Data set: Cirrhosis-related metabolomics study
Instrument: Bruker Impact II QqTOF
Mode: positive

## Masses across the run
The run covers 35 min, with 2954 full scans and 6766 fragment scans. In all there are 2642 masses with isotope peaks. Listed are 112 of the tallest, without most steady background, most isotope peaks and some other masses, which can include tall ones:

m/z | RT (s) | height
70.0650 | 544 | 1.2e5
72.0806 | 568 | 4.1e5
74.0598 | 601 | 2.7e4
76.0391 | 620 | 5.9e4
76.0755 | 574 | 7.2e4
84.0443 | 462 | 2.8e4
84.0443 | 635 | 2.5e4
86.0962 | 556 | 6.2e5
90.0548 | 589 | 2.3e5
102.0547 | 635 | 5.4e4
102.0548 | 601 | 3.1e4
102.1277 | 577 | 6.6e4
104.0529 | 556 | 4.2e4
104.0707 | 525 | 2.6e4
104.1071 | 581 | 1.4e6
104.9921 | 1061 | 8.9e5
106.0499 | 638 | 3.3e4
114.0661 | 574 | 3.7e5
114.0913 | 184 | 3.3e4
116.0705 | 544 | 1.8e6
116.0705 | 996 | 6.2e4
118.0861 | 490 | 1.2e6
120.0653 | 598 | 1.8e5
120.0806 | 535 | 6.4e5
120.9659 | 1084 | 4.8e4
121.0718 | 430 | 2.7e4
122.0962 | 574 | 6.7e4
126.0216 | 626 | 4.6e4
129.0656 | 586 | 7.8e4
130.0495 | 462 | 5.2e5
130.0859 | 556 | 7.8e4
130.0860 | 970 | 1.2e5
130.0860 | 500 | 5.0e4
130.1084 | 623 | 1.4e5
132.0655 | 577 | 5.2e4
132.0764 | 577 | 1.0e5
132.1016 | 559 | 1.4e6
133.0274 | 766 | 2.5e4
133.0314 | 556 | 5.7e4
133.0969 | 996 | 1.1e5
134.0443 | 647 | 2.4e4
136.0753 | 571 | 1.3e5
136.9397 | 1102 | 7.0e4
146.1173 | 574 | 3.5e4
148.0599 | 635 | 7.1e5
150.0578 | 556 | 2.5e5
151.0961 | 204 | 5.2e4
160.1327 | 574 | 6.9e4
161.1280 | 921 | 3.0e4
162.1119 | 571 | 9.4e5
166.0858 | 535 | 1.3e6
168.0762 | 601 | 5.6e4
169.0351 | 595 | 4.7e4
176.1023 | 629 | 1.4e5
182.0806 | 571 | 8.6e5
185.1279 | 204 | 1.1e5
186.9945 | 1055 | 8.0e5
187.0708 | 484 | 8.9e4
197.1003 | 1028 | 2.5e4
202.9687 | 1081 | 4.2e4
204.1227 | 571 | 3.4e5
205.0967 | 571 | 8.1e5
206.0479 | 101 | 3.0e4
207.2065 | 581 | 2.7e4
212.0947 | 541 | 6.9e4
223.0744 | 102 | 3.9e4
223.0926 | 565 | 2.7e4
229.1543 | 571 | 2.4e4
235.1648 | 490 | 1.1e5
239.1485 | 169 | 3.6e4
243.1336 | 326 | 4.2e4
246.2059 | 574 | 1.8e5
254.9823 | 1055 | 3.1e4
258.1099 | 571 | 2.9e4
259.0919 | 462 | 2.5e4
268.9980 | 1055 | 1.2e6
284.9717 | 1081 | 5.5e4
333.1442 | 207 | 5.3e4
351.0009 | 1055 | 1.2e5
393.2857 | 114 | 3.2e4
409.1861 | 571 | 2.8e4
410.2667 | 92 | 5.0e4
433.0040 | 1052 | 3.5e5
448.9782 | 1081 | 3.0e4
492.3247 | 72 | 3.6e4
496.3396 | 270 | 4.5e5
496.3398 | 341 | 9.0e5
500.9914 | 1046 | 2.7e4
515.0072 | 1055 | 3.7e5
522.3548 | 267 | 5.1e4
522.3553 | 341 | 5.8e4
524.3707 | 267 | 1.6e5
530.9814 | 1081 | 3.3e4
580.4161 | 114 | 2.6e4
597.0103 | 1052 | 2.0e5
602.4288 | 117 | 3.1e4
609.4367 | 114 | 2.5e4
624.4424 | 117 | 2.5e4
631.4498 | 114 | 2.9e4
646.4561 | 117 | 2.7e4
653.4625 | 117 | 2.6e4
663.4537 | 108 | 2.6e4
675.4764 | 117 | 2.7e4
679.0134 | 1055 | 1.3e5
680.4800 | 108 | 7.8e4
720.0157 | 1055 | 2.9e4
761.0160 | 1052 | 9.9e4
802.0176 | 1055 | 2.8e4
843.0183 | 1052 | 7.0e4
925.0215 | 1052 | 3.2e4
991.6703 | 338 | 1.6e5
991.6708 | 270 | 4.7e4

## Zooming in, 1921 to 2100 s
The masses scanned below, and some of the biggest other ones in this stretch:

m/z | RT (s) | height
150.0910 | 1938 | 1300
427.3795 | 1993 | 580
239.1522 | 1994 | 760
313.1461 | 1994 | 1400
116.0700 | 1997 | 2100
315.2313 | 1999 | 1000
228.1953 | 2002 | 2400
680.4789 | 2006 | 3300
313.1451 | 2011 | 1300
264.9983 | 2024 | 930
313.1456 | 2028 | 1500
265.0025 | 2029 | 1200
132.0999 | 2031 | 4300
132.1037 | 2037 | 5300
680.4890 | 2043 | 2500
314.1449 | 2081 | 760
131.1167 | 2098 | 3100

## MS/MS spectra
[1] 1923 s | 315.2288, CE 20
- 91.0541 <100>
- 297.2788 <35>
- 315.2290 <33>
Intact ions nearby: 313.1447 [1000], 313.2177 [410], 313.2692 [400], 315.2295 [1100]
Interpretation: Best ion formula, uncertain: C21H31O2+. A better scan would help confirm this.
Fragment ions: m/z 91.0541 C7H7+; m/z 315.2290 C21H31O2+ (precursor)

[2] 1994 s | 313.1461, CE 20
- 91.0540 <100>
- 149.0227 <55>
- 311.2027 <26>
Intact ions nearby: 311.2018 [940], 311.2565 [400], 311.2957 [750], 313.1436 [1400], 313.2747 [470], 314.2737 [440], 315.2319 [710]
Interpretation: Tentatively Benzyl butyl phthalate, CCCCOC(=O)c1ccccc1C(=O)OCc1ccccc1 or a related isomer (C19H20O4, [M+H]+).
Fragment ions: m/z 91.0540 C7H7+; m/z 149.0227 C8H5O3+

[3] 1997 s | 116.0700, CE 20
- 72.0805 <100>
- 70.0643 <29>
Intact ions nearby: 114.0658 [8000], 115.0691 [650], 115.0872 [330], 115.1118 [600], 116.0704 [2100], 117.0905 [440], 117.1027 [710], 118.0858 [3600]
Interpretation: Tentatively Proline, O=C(O)C1CCCN1 (C5H9NO2, [M+H]+). A better scan would help confirm this.
Possible structures for C5H9NO2 [M+H]+ (probability): Proline, O=C(O)C1CCCN1, p=0.61; Allylglycine, C=CCC(N)C(=O)O, p=0.04; other, p=0.35
Fragment ions: m/z 70.0643 C4H8N+ loss of CH2O2; m/z 72.0805 C4H10N+ loss of CO2

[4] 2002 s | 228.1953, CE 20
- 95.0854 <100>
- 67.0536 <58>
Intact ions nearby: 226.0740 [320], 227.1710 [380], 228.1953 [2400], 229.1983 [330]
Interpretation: Ion formula C13H26NO2+; adduct and structure open.
Fragment ions: m/z 67.0536 C5H7+; m/z 95.0854 C7H11+

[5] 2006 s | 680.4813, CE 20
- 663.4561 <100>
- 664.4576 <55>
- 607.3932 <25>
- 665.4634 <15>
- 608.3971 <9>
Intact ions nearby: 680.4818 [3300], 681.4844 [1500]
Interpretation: Tentatively Tris(2,4-di-tert-butylphenyl)phosphate, CC(C)(C)c1ccc(OP(=O)(Oc2ccc(C(C)(C)C)cc2C(C)(C)C)Oc2ccc(C(C)(C)C)cc2C(C)(C)C)c(C(C)(C)C)c1 (C42H63O4P, [M+NH4]+).
Possible structures for C42H63O4P [M+NH4]+ (probability): Tris(2,4-di-tert-butylphenyl)phosphate, CC(C)(C)c1ccc(OP(=O)(Oc2ccc(C(C)(C)C)cc2C(C)(C)C)Oc2ccc(C(C)(C)C)cc2C(C)(C)C)c(C(C)(C)C)c1, p=0.51; other, p=0.49
Fragment ions: m/z 607.3932 C38H56O4P+ loss of C4H11N; m/z 663.4561 C42H64O4P+ loss of NH3

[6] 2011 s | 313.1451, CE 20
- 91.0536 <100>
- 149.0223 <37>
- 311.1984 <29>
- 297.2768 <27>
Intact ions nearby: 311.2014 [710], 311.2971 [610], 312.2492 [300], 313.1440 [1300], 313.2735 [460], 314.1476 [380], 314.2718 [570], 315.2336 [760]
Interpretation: Tentatively Benzyl butyl phthalate, CCCCOC(=O)c1ccccc1C(=O)OCc1ccccc1 or a related isomer (C19H20O4, [M+H]+). Likely class: Benzene and substituted derivatives.
Fragment ions: m/z 91.0536 C7H7+; m/z 149.0223 C8H5O3+

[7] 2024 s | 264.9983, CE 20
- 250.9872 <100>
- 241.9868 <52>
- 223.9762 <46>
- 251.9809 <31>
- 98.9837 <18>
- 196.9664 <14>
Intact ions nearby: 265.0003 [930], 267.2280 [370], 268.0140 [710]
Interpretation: Reads as inorganic or metal-containing ion.

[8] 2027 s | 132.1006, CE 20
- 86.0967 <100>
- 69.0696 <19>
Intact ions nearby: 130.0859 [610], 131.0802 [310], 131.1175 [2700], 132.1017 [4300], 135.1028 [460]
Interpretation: C6H14NO2+; most likely C6H13NO2 as [M+H]+. No structure assigned. Likely class: Carboxylic acids and derivatives.
Possible structures for C6H13NO2 [M+H]+ (probability): Isoleucine, CCC(C)C(N)C(=O)O, p=0.11; Norleucine, CCCCC(N)C(=O)O, p=0.07; other, p=0.82
Fragment ions: m/z 69.0696 C5H9+ loss of CH5NO2; m/z 86.0967 C5H12N+ loss of CH2O2

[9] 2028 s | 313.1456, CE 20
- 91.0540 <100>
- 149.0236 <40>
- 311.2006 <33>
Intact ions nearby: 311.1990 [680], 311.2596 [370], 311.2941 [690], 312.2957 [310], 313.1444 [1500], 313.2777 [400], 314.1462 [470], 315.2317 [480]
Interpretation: Tentatively Benzyl butyl phthalate, CCCCOC(=O)c1ccccc1C(=O)OCc1ccccc1 or a related isomer (C19H20O4, [M+H]+).
Fragment ions: m/z 91.0540 C7H7+; m/z 149.0236 C8H5O3+

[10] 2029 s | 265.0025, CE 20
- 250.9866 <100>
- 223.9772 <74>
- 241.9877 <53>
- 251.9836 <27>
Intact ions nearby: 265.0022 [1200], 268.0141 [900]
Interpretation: Reads as inorganic or metal-containing ion.

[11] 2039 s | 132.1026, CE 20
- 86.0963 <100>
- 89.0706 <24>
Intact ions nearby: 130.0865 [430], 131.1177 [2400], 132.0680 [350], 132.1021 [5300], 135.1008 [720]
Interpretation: C6H14NO2+; most likely C6H13NO2 as [M+H]+. No structure assigned.
Possible structures for C6H13NO2 [M+H]+ (probability): Leucine, CC(C)CC(N)C(=O)O, p=0.14; Isoleucine, CCC(C)C(N)C(=O)O, p=0.08; other, p=0.78
Fragment ions: m/z 86.0963 C5H12N+ loss of CH2O2

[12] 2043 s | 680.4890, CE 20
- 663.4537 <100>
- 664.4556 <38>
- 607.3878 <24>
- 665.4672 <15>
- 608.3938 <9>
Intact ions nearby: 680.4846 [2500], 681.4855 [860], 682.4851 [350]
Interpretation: Best ion formula, uncertain: C42H67NO4P+.
Fragment ions: m/z 607.3878 C38H56O4P+ loss of C4H11N; m/z 663.4537 C42H64O4P+ loss of NH3

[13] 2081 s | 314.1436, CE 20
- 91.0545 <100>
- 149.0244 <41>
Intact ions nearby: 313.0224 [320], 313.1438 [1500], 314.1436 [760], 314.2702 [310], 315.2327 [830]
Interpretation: Best ion formula, uncertain: C19H21O4+. What was isolated is the M+1 isotope of that ion.

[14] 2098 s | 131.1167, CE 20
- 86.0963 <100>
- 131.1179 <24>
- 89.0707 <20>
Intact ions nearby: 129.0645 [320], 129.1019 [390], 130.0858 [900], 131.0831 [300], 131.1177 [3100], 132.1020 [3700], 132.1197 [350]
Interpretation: C6H15N2O+; most likely C6H14N2O as [M+H]+. No structure assigned. A better scan would help confirm this.
Fragment ions: m/z 86.0963 C5H12N+ loss of CH3NO; m/z 89.0707 C3H9N2O+ loss of C3H6; m/z 131.1179 C6H15N2O+ (precursor)

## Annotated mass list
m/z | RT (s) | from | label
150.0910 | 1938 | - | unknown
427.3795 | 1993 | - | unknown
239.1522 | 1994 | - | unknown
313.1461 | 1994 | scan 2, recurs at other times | tentatively Benzyl butyl phthalate or an isomer, C19H20O4 [M+H]+, usually a lab contaminant (perhaps background, or a peak's tail)
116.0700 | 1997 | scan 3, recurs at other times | tentatively Proline, C5H9NO2 [M+H]+ (perhaps background, or a peak's tail)
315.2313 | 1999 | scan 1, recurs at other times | tentatively C21H31O2+ (perhaps background, or a peak's tail)
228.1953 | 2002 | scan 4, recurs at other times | C13H26NO2+ (perhaps background, or a peak's tail)
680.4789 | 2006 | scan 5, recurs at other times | tentatively Tris(2,4-di-tert-butylphenyl)phosphate, C42H63O4P [M+NH4]+, usually a lab contaminant (perhaps background, or a peak's tail)
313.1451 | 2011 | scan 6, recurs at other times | tentatively Benzyl butyl phthalate or an isomer, C19H20O4 [M+H]+, usually a lab contaminant (perhaps background, or a peak's tail)
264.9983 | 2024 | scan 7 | probably an inorganic or metal-containing ion
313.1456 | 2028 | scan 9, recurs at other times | tentatively Benzyl butyl phthalate or an isomer, C19H20O4 [M+H]+, usually a lab contaminant (perhaps background, or a peak's tail)
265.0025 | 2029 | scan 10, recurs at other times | probably an inorganic or metal-containing ion (perhaps background, or a peak's tail)
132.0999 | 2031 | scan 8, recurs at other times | probably C6H13NO2 [M+H]+ (perhaps background, or a peak's tail)
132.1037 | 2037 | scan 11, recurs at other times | probably C6H13NO2 [M+H]+ (perhaps background, or a peak's tail)
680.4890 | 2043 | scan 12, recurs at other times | tentatively C42H67NO4P+ (perhaps background, or a peak's tail)
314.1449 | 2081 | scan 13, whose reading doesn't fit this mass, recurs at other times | unknown (perhaps background, or a peak's tail)
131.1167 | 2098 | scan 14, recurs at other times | probably C6H14N2O [M+H]+ (perhaps background, or a peak's tail)